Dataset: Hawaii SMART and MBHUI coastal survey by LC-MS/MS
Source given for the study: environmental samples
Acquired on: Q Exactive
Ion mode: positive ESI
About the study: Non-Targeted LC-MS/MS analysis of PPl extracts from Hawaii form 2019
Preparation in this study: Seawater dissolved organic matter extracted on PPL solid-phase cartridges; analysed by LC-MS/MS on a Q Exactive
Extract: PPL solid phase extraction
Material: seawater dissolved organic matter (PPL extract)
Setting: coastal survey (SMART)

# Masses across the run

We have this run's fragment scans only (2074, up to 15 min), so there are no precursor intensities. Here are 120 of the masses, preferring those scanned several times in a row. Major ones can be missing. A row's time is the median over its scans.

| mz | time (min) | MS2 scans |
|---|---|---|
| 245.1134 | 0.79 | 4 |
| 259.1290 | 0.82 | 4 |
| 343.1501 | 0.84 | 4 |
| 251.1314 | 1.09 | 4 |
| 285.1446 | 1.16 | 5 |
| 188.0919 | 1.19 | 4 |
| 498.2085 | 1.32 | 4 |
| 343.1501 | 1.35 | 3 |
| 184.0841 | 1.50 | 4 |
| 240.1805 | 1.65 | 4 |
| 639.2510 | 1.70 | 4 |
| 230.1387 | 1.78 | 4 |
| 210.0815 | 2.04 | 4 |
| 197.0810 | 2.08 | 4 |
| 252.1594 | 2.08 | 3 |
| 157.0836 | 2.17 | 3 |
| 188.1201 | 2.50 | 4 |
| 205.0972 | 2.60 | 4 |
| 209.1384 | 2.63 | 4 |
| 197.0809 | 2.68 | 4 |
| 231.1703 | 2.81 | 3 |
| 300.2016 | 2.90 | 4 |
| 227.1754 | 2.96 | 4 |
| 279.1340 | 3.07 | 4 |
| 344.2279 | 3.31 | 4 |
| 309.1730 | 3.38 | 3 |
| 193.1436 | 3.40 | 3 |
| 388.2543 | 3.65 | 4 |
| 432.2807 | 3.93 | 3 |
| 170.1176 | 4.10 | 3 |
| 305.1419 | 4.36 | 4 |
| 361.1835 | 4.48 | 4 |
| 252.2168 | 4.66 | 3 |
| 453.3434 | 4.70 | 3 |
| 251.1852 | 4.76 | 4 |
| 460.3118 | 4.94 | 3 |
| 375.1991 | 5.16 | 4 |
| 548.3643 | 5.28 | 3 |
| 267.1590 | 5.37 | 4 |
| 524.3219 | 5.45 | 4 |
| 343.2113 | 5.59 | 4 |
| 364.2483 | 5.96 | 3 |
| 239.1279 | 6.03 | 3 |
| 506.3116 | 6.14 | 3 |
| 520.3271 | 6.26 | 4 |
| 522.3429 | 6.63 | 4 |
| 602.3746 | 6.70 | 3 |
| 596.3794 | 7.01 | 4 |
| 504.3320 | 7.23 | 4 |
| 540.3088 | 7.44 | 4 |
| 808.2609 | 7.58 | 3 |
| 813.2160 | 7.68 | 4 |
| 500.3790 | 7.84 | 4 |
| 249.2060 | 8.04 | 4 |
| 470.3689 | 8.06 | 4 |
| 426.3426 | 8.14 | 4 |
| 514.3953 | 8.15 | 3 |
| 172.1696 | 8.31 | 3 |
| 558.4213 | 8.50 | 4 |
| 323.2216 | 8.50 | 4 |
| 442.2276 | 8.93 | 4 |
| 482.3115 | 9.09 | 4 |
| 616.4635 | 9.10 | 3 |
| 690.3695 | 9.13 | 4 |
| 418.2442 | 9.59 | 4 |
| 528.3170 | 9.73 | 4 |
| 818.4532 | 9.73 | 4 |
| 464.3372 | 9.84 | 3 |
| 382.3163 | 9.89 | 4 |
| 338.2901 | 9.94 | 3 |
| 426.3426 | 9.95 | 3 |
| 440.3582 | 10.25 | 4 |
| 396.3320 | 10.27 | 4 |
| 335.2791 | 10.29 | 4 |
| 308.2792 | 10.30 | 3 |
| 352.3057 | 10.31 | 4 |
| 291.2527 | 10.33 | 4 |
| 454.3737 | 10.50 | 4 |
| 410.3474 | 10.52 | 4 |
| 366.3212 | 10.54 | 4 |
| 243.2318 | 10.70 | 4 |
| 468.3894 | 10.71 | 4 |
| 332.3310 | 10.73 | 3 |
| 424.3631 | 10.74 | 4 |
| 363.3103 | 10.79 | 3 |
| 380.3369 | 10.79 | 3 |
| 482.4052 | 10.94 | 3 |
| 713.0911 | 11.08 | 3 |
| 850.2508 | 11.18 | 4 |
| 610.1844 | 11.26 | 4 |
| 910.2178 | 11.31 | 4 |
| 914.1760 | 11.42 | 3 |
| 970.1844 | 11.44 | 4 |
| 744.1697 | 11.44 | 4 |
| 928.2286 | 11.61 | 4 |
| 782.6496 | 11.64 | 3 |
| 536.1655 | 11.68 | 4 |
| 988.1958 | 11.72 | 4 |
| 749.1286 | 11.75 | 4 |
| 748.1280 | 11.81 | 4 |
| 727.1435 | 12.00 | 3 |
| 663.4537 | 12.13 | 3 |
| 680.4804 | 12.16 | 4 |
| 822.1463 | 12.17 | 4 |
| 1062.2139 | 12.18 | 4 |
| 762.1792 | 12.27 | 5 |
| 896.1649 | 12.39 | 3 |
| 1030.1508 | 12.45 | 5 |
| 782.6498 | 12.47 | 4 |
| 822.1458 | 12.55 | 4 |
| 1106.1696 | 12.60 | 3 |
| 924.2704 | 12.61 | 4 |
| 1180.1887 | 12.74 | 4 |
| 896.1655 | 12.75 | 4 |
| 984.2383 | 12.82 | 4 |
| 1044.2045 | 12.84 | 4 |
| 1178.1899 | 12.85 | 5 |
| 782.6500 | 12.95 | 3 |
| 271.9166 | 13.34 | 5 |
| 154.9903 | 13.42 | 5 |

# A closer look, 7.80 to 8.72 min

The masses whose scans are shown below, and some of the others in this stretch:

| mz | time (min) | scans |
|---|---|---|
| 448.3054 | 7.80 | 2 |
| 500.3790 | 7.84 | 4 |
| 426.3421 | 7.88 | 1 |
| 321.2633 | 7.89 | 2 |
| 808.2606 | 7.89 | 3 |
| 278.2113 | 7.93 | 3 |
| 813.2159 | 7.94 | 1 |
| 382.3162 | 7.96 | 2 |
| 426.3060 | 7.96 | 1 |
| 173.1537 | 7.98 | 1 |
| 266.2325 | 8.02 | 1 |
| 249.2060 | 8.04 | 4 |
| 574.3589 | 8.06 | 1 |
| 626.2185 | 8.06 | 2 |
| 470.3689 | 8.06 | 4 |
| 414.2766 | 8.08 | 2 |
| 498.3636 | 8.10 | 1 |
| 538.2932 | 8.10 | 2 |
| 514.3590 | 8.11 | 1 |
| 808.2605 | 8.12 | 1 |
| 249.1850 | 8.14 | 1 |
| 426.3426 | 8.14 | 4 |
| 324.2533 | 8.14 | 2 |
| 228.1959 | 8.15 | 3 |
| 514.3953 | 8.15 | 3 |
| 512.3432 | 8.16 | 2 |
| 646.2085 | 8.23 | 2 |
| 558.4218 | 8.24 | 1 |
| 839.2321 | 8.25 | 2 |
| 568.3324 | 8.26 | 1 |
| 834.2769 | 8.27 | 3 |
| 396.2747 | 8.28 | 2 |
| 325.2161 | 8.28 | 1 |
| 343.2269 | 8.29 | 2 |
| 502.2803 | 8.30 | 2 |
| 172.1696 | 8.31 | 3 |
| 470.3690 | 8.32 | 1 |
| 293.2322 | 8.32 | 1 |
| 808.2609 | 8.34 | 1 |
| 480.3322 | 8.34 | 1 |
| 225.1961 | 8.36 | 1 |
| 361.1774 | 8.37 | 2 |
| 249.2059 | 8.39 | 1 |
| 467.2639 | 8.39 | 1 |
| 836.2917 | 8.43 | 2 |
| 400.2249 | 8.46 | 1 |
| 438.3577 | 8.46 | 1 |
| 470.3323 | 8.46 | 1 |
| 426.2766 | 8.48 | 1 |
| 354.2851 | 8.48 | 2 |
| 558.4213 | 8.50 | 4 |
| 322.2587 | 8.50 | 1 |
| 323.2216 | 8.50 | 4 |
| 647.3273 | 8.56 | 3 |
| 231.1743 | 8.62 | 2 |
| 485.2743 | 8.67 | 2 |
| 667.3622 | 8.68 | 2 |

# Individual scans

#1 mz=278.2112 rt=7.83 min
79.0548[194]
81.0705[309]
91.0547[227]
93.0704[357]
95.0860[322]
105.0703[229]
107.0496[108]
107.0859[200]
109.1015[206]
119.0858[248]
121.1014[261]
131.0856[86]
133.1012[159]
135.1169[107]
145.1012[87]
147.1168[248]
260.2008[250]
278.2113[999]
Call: Ion formula C17H28NO2+; adduct and structure open. Confidence 0.99.
Peak assignments:
278.2113 = C17H28NO2+ precursor
260.2008 = C17H26NO+
147.1168 = C11H15+
145.1012 = C11H13+
135.1169 = C10H15+
133.1012 = C10H13+
131.0856 = C10H11+
121.1014 = C9H13+
119.0858 = C9H11+
109.1015 = C8H13+
107.0859 = C8H11+
107.0496 = C7H7O+
105.0703 = C8H9+
95.0860 = C7H11+
93.0704 = C7H9+
91.0547 = C7H7+
81.0705 = C6H9+
79.0548 = C6H7+

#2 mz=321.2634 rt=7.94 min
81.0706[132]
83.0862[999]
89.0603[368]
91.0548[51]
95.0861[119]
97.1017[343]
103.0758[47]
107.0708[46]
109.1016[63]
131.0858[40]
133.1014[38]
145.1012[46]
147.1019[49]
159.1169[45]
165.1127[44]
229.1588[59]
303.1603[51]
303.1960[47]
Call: Likely formula C17H36O5 ([M+H]+, ion C17H37O5+). Confidence 0.93.
Peak assignments:
165.1127 = C7H17O4+
159.1169 = C12H15+
147.1019 = C7H15O3+
145.1012 = C11H13+
131.0858 = C10H11+
109.1016 = C8H13+
107.0708 = C4H11O3+
103.0758 = C5H11O2+
97.1017 = C7H13+
95.0861 = C7H11+
91.0548 = C7H7+
83.0862 = C6H11+
81.0706 = C6H9+

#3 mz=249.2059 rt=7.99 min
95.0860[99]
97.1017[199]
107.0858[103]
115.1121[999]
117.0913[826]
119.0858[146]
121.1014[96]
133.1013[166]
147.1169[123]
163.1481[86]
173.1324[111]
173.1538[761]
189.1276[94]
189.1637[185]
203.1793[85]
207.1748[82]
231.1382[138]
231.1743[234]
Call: Likely formula C13H28O4 ([M+H]+, ion C13H29O4+). Confidence 0.93.
Peak assignments:
173.1538 = C10H21O2+
163.1481 = C12H19+
147.1169 = C11H15+
133.1013 = C10H13+
121.1014 = C9H13+
119.0858 = C9H11+
117.0913 = C6H13O2+
115.1121 = C7H15O+
107.0858 = C8H11+
97.1017 = C7H13+
95.0860 = C7H11+

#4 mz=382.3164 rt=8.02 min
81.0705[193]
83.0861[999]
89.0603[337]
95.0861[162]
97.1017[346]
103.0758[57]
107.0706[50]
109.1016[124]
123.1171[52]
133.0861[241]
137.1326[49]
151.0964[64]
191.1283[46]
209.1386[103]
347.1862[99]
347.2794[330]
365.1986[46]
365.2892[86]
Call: Likely formula C19H40O6 ([M+NH4]+, ion C19H44NO6+). Confidence 0.97.
Peak assignments:
347.2794 = C19H39O5+
209.1386 = C9H21O5+
191.1283 = C9H19O4+
151.0964 = C6H15O4+
137.1326 = C10H17+
133.0861 = C6H13O3+
123.1171 = C9H15+
109.1016 = C8H13+
107.0706 = C4H11O3+
103.0758 = C5H11O2+
97.1017 = C7H13+
95.0861 = C7H11+
89.0603 = C4H9O2+
83.0861 = C6H11+
81.0705 = C6H9+

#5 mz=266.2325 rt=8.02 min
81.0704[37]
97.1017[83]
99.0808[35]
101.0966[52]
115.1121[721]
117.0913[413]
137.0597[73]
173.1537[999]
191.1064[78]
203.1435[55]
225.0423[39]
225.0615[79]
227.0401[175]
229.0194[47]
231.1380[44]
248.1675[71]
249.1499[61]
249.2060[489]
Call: Comes out with scan 3, and together they fit one molecule, C13H28O4, as [M+H]+ there and [M+NH4]+ here. Tentatively Tri(propylene glycol) butyl ether, CCCCOCC(C)OCC(C)OCC(C)O or a related isomer (C13H28O4, [M+NH4]+). Confidence 0.51.
Peak assignments:
249.2060 = C13H29O4+
173.1537 = C10H21O2+
117.0913 = C6H13O2+
115.1121 = C7H15O+
101.0966 = C6H13O+
97.1017 = C7H13+
Chance of each structure for C13H28O4 [M+NH4]+:
0.07 Tri(propylene glycol) butyl ether, CCCCOCC(C)OCC(C)OCC(C)O
0.05 3-[3-(3-butoxypropoxy)propoxy]propan-1-ol, CCCCOCCCOCCCOCCCO
0.88 not listed

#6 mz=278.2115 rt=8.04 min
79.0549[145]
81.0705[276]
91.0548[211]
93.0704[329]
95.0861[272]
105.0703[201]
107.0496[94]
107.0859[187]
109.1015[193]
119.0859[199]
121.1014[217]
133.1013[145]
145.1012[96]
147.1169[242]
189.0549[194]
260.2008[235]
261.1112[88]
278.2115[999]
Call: Ion formula C17H28NO2+; adduct and structure open. Confidence 0.99.
Peak assignments:
278.2115 = C17H28NO2+ precursor
260.2008 = C17H26NO+
147.1169 = C11H15+
145.1012 = C11H13+
133.1013 = C10H13+
121.1014 = C9H13+
119.0859 = C9H11+
109.1015 = C8H13+
107.0859 = C8H11+
107.0496 = C7H7O+
105.0703 = C8H9+
95.0861 = C7H11+
93.0704 = C7H9+
91.0548 = C7H7+
81.0705 = C6H9+
79.0549 = C6H7+

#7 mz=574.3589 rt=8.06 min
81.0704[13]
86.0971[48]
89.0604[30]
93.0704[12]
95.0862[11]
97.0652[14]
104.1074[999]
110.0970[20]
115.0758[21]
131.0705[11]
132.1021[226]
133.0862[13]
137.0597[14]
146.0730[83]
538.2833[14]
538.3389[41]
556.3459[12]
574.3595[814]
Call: Formula only (level 4): C29H51NO10, [M+H]+.
Peak assignments:
574.3595 = C29H52NO10+ precursor
538.3389 = C29H48NO8+
132.1021 = C6H14NO2+
104.1074 = C5H14NO+
86.0971 = C5H12N+

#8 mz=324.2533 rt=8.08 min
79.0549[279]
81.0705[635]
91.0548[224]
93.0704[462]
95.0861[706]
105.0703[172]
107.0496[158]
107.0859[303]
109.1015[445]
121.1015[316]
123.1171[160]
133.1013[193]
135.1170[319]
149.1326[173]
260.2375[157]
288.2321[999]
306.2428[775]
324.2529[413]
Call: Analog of rosiptor (C=C1CCC2C(CN)C(C3(C)CCC(O)CC3CO)CCC12C); mass difference +1.9793, +O -CH2. Formula C19H33NO3, [M+H]+. The formula is firmer than the structure.
Peak assignments:
324.2529 = C19H34NO3+ precursor
306.2428 = C19H32NO2+
288.2321 = C19H30NO+
149.1326 = C11H17+
135.1170 = C10H15+
133.1013 = C10H13+
123.1171 = C9H15+
121.1015 = C9H13+
109.1015 = C8H13+
107.0859 = C8H11+
107.0496 = C7H7O+
105.0703 = C8H9+
95.0861 = C7H11+
93.0704 = C7H9+
91.0548 = C7H7+
81.0705 = C6H9+
79.0549 = C6H7+

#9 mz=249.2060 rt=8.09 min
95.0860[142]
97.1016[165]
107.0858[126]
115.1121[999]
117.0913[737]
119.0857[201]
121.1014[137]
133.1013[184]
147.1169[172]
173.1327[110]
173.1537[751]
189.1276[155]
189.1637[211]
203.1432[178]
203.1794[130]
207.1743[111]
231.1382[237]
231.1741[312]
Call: Elutes with scan 5, and the two masses fit one molecule, C13H28O4, as [M+NH4]+ there and [M+H]+ here. The ion is then C13H29O4+.
Peak assignments:
173.1537 = C10H21O2+
147.1169 = C11H15+
133.1013 = C10H13+
121.1014 = C9H13+
119.0857 = C9H11+
117.0913 = C6H13O2+
115.1121 = C7H15O+
107.0858 = C8H11+
97.1016 = C7H13+
95.0860 = C7H11+

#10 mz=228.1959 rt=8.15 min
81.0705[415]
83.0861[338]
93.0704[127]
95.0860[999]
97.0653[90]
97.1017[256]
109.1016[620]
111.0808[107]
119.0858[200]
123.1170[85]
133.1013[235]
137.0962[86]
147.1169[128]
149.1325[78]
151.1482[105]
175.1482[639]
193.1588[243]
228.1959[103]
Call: Ion formula C13H26NO2+; adduct and structure open. Confidence 1.00. Likely class: Fatty Acyls.
Peak assignments:
228.1959 = C13H26NO2+ precursor
193.1588 = C13H21O+
175.1482 = C13H19+
151.1482 = C11H19+
149.1325 = C11H17+
147.1169 = C11H15+
133.1013 = C10H13+
123.1170 = C9H15+
119.0858 = C9H11+
111.0808 = C7H11O+
109.1016 = C8H13+
97.1017 = C7H13+
97.0653 = C6H9O+
95.0860 = C7H11+
93.0704 = C7H9+
83.0861 = C6H11+
81.0705 = C6H9+

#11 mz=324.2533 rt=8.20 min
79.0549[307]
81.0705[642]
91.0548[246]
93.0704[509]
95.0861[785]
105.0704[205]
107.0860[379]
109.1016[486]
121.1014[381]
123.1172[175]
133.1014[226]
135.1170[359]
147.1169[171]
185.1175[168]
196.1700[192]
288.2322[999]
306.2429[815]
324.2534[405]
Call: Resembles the [M+H]+ spectrum of rosiptor (C=C1CCC2C(CN)C(C3(C)CCC(O)CC3CO)CCC12C, m/z 322.2741); the precursor differs by +O -CH2. Ion C19H34NO3+, neutral C19H33NO3. The formula is firmer than the structure.
Peak assignments:
324.2534 = C19H34NO3+ precursor
306.2429 = C19H32NO2+
288.2322 = C19H30NO+
147.1169 = C11H15+
135.1170 = C10H15+
133.1014 = C10H13+
123.1172 = C9H15+
121.1014 = C9H13+
109.1016 = C8H13+
107.0860 = C8H11+
105.0704 = C8H9+
95.0861 = C7H11+
93.0704 = C7H9+
91.0548 = C7H7+
81.0705 = C6H9+
79.0549 = C6H7+

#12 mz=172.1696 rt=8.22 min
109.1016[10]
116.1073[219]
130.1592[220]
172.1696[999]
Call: Likely formula C10H21NO ([M+H]+, ion C10H22NO+). Confidence 0.98.
Peak assignments:
172.1696 = C10H22NO+ precursor
130.1592 = C8H20N+
116.1073 = C6H14NO+
109.1016 = C8H13+
Chance of each structure for C10H21NO [M+H]+:
0.17 N,N-Dibutylacetamide, CCCCN(CCCC)C(C)=O
0.83 not listed

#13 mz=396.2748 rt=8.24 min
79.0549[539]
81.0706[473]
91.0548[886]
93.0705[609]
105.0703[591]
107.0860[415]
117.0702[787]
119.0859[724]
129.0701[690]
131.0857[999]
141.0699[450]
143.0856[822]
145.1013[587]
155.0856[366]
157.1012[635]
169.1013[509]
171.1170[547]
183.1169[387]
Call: Ion formula C22H38NO5+; adduct and structure open. Confidence 1.00.
Peak assignments:
183.1169 = C14H15+
171.1170 = C13H15+
169.1013 = C13H13+
157.1012 = C12H13+
155.0856 = C12H11+
145.1013 = C11H13+
143.0856 = C11H11+
141.0699 = C11H9+
131.0857 = C10H11+
129.0701 = C10H9+
119.0859 = C9H11+
117.0702 = C9H9+
107.0860 = C8H11+
105.0703 = C8H9+
93.0705 = C7H9+
91.0548 = C7H7+
81.0706 = C6H9+
79.0549 = C6H7+

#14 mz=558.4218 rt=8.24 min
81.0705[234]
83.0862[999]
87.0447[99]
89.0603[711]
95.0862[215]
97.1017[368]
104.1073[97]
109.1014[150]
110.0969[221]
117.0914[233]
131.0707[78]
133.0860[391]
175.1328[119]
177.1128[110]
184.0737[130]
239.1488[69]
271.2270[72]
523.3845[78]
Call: Ion formula C27H60NO10+; adduct and structure open. Confidence 0.94.
Peak assignments:
523.3845 = C27H55O9+
271.2270 = C16H31O3+
239.1488 = C10H23O6+
177.1128 = C8H17O4+
175.1328 = C9H19O3+
133.0860 = C6H13O3+
131.0707 = C6H11O3+
117.0914 = C6H13O2+
109.1014 = C8H13+
97.1017 = C7H13+
95.0862 = C7H11+
89.0603 = C4H9O2+
87.0447 = C4H7O2+
83.0862 = C6H11+
81.0705 = C6H9+

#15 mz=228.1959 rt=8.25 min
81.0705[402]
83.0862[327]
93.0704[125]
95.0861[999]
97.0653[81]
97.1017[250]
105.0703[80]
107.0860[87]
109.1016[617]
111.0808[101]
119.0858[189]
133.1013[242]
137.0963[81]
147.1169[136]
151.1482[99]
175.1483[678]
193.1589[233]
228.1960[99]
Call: Ion formula C13H26NO2+; adduct and structure open. Confidence 1.00. Likely class: Fatty Acyls.
Peak assignments:
228.1960 = C13H26NO2+ precursor
193.1589 = C13H21O+
175.1483 = C13H19+
151.1482 = C11H19+
147.1169 = C11H15+
133.1013 = C10H13+
119.0858 = C9H11+
111.0808 = C7H11O+
109.1016 = C8H13+
107.0860 = C8H11+
105.0703 = C8H9+
97.1017 = C7H13+
97.0653 = C6H9O+
95.0861 = C7H11+
93.0704 = C7H9+
83.0862 = C6H11+
81.0705 = C6H9+

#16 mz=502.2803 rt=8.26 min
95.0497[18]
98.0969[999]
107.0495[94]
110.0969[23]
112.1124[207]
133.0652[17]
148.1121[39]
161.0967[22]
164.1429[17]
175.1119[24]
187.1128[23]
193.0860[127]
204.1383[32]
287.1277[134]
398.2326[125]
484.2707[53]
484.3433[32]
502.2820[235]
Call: Ion formula C28H40NO7+; adduct and structure open. Confidence 0.95.
Peak assignments:
502.2820 = C28H40NO7+ precursor
484.2707 = C28H38NO6+
398.2326 = C24H32NO4+
287.1277 = C17H19O4+
193.0860 = C11H13O3+
112.1124 = C7H14N+
107.0495 = C7H7O+
98.0969 = C6H12N+

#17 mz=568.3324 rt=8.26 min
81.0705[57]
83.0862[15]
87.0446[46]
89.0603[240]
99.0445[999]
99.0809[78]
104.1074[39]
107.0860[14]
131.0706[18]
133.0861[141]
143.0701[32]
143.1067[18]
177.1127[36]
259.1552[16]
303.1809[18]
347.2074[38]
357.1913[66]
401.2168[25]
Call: Likely formula C26H46O12 ([M+NH4]+, ion C26H50NO12+). Confidence 0.98.
Peak assignments:
133.0861 = C6H13O3+
99.0809 = C6H11O+
99.0445 = C5H7O2+
89.0603 = C4H9O2+
87.0446 = C4H7O2+
81.0705 = C6H9+

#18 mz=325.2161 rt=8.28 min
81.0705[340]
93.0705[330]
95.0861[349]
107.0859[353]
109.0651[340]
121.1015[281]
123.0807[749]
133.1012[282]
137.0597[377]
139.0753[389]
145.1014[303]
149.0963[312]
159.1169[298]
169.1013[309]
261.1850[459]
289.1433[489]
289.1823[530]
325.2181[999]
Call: Ion formula C22H29O2+; adduct and structure open. Confidence 1.00.
Peak assignments:
325.2181 = C22H29O2+ precursor
261.1850 = C17H25O2+
169.1013 = C13H13+
159.1169 = C12H15+
149.0963 = C10H13O+
145.1014 = C11H13+
139.0753 = C8H11O2+
137.0597 = C8H9O2+
133.1012 = C10H13+
123.0807 = C8H11O+
121.1015 = C9H13+
109.0651 = C7H9O+
107.0859 = C8H11+
95.0861 = C7H11+
93.0705 = C7H9+
81.0705 = C6H9+

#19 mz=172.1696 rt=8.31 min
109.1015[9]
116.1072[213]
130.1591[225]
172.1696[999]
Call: Likely formula C10H21NO ([M+H]+, ion C10H22NO+). Confidence 0.98.
Peak assignments:
172.1696 = C10H22NO+ precursor
130.1591 = C8H20N+
116.1072 = C6H14NO+
Chance of each structure for C10H21NO [M+H]+:
0.17 N,N-Dibutylacetamide, CCCCN(CCCC)C(C)=O
0.83 not listed

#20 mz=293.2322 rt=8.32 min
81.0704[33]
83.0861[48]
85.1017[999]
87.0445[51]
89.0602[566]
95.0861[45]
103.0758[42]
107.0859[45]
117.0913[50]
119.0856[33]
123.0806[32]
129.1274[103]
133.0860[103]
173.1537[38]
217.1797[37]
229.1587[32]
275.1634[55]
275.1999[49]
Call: Likely formula C15H32O5 ([M+H]+, ion C15H33O5+). Confidence 0.99. Likely class: Organooxygen compounds.
Peak assignments:
133.0860 = C6H13O3+
129.1274 = C8H17O+
117.0913 = C6H13O2+
107.0859 = C8H11+
103.0758 = C5H11O2+
95.0861 = C7H11+
89.0602 = C4H9O2+
87.0445 = C4H7O2+
85.1017 = C6H13+
83.0861 = C6H11+

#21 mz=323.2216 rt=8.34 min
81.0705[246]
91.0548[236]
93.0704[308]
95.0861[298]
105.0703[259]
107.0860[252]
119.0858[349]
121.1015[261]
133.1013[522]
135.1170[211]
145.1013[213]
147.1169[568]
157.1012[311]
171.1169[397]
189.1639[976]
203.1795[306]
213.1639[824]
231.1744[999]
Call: Ion formula C19H31O4+; adduct and structure open. Confidence 1.00.
Peak assignments:
231.1744 = C16H23O+
213.1639 = C16H21+
203.1795 = C15H23+
189.1639 = C14H21+
171.1169 = C13H15+
157.1012 = C12H13+
147.1169 = C11H15+
145.1013 = C11H13+
135.1170 = C10H15+
133.1013 = C10H13+
121.1015 = C9H13+
119.0858 = C9H11+
107.0860 = C8H11+
105.0703 = C8H9+
95.0861 = C7H11+
93.0704 = C7H9+
91.0548 = C7H7+
81.0705 = C6H9+

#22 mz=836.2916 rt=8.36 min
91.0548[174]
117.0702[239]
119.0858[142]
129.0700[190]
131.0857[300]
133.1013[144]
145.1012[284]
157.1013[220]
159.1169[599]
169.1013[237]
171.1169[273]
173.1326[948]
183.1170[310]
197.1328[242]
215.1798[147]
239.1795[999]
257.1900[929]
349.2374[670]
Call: By mass alone: 173.1326 C13H17+, 171.1169 C13H15+, 169.1013 C13H13+, 159.1169 C12H15+, 157.1013 C12H13+, 145.1012 C11H13+, 133.1013 C10H13+, 131.0857 C10H11+, 129.0700 C10H9+, 119.0858 C9H11+, 117.0702 C9H9+, 91.0548 C7H7+. Often a marker: 91.0548 (benzyl or tropylium); isomers are possible. No confident formula. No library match.

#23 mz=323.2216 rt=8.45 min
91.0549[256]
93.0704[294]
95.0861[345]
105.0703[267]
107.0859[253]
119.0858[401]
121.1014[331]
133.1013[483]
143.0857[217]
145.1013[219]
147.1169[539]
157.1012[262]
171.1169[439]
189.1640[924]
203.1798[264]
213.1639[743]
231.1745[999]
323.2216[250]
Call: Ion formula C19H31O4+; adduct and structure open. Confidence 1.00.
Peak assignments:
323.2216 = C19H31O4+ precursor
231.1745 = C16H23O+
213.1639 = C16H21+
203.1798 = C15H23+
189.1640 = C14H21+
171.1169 = C13H15+
157.1012 = C12H13+
147.1169 = C11H15+
145.1013 = C11H13+
143.0857 = C11H11+
133.1013 = C10H13+
121.1014 = C9H13+
119.0858 = C9H11+
107.0859 = C8H11+
105.0703 = C8H9+
95.0861 = C7H11+
93.0704 = C7H9+
91.0549 = C7H7+

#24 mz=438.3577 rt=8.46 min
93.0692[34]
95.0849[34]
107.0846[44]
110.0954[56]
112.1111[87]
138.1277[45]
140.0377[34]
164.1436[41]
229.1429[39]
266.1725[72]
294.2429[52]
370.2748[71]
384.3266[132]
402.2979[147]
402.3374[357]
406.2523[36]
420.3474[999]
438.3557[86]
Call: Likely formula C26H47NO4 ([M+H]+, ion C26H48NO4+). Confidence 0.97.
Peak assignments:
438.3557 = C26H48NO4+ precursor
420.3474 = C26H46NO3+
402.3374 = C26H44NO2+
384.3266 = C26H42NO+
294.2429 = C18H32NO2+
164.1436 = C11H18N+
138.1277 = C9H16N+
Chance of each structure for C26H47NO4 [M+H]+:
0.10 CCCCCC(O)C=CC=C(CCCO)CCCCC1NC(C)CCCC1CC(=O)O (in silico)
0.03 CCCCCC(O)C=CC=C(CCCCC1NC(C)CCCC1CC=O)CC(O)CO (in silico)
0.87 not listed

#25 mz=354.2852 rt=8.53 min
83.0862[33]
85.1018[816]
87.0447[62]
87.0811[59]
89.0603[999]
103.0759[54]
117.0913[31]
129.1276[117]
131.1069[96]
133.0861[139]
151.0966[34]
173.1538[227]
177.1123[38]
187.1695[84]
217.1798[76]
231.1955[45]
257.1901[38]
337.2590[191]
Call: Likely formula C17H36O6 ([M+NH4]+, ion C17H40NO6+). Confidence 0.99.
Peak assignments:
337.2590 = C17H37O6+
187.1695 = C11H23O2+
173.1538 = C10H21O2+
133.0861 = C6H13O3+
131.1069 = C7H15O2+
129.1276 = C8H17O+
103.0759 = C5H11O2+
89.0603 = C4H9O2+
87.0811 = C5H11O+
87.0447 = C4H7O2+
85.1018 = C6H13+

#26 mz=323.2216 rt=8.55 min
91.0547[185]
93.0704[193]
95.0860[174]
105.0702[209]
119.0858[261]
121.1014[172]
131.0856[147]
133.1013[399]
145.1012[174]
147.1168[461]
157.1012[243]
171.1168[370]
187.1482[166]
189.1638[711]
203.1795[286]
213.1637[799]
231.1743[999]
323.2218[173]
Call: Ion formula C19H31O4+; adduct and structure open. Confidence 1.00.
Peak assignments:
323.2218 = C19H31O4+ precursor
231.1743 = C16H23O+
213.1637 = C16H21+
203.1795 = C15H23+
189.1638 = C14H21+
187.1482 = C14H19+
171.1168 = C13H15+
157.1012 = C12H13+
147.1168 = C11H15+
145.1012 = C11H13+
133.1013 = C10H13+
131.0856 = C10H11+
121.1014 = C9H13+
119.0858 = C9H11+
105.0702 = C8H9+
95.0860 = C7H11+
93.0704 = C7H9+
91.0547 = C7H7+

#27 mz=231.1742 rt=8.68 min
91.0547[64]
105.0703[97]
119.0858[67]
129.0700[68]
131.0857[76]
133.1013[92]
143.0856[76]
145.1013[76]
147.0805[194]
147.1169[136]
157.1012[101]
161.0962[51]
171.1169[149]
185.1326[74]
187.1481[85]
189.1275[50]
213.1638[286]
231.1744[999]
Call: Ion formula C16H23O+; adduct and structure open. Confidence 1.00.
Peak assignments:
231.1744 = C16H23O+ precursor
213.1638 = C16H21+
189.1275 = C13H17O+
187.1481 = C14H19+
185.1326 = C14H17+
171.1169 = C13H15+
161.0962 = C11H13O+
157.1012 = C12H13+
147.1169 = C11H15+
147.0805 = C10H11O+
145.1013 = C11H13+
143.0856 = C11H11+
133.1013 = C10H13+
131.0857 = C10H11+
129.0700 = C10H9+
119.0858 = C9H11+
105.0703 = C8H9+
91.0547 = C7H7+

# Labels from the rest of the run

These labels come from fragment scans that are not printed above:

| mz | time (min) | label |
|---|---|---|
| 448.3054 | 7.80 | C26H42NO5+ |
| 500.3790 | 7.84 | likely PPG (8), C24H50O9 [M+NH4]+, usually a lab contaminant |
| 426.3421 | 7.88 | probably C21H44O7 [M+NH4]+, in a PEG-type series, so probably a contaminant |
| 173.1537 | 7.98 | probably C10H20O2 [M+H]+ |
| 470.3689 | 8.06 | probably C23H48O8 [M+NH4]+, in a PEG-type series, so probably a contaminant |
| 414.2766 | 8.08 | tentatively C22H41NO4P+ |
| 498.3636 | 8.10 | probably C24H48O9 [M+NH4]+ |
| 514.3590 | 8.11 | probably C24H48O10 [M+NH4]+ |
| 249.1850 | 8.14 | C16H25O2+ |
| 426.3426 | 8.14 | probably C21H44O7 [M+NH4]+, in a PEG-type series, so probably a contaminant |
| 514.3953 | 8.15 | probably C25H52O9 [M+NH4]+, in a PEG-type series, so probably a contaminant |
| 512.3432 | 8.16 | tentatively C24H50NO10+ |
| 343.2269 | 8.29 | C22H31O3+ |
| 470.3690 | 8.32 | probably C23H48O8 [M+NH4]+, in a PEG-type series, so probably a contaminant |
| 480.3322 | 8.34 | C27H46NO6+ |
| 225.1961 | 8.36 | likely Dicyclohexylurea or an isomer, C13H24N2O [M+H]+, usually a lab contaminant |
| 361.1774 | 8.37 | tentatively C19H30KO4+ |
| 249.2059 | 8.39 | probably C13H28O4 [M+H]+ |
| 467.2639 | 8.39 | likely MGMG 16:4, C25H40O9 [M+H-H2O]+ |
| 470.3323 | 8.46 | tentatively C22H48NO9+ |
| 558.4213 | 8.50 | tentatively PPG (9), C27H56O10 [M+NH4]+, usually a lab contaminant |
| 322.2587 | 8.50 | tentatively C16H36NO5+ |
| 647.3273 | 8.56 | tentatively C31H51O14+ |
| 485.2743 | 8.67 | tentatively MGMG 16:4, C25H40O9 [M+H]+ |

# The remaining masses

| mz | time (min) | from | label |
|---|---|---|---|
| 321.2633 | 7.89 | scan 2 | probably C17H36O5 [M+H]+ |
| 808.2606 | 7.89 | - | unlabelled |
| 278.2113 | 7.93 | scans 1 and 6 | C17H28NO2+ |
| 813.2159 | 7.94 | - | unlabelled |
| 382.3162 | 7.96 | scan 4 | probably C19H40O6 [M+NH4]+, in a PEG-type series, so probably a contaminant |
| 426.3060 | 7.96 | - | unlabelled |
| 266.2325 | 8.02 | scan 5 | tentatively Tri(propylene glycol) butyl ether or an isomer, C13H28O4 [M+NH4]+, usually a lab contaminant |
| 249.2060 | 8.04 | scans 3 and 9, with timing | probably [M+H]+ of the molecule that gives 266.2325 (tentatively Tri(propylene glycol) butyl ether or an isomer), usually a lab contaminant |
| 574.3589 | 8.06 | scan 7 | probably C29H51NO10 [M+H]+ |
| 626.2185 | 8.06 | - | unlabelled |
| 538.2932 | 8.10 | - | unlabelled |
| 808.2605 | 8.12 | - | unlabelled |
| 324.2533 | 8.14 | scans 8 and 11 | probably C19H33NO3 [M+H]+ |
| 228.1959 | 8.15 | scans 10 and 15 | C13H26NO2+ |
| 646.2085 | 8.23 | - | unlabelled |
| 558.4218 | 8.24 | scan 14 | C27H60NO10+, in a PEG-type series, so probably a contaminant |
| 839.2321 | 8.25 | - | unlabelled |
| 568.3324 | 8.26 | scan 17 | probably C26H46O12 [M+NH4]+ |
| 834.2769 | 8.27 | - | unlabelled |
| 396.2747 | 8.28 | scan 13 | C22H38NO5+ |
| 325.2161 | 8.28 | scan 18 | C22H29O2+ |
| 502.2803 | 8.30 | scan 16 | C28H40NO7+ |
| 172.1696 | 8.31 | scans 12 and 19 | probably C10H21NO [M+H]+ |
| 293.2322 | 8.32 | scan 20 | probably C15H32O5 [M+H]+ |
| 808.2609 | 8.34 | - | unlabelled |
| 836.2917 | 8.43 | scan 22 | unlabelled |
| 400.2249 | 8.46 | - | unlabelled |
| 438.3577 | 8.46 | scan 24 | probably C26H47NO4 [M+H]+ |
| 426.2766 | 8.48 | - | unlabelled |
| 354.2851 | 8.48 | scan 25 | probably C17H36O6 [M+NH4]+ |
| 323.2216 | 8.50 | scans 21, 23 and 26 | C19H31O4+ |
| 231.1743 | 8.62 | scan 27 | C16H23O+ |
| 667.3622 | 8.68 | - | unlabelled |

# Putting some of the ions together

- At 8.02 min, 2 masses probably come from one molecule, tentatively Tri(propylene glycol) butyl ether or an isomer (C13H28O4), usually a lab contaminant: 266.2325 [M+NH4]+ and 249.2060 [M+H]+.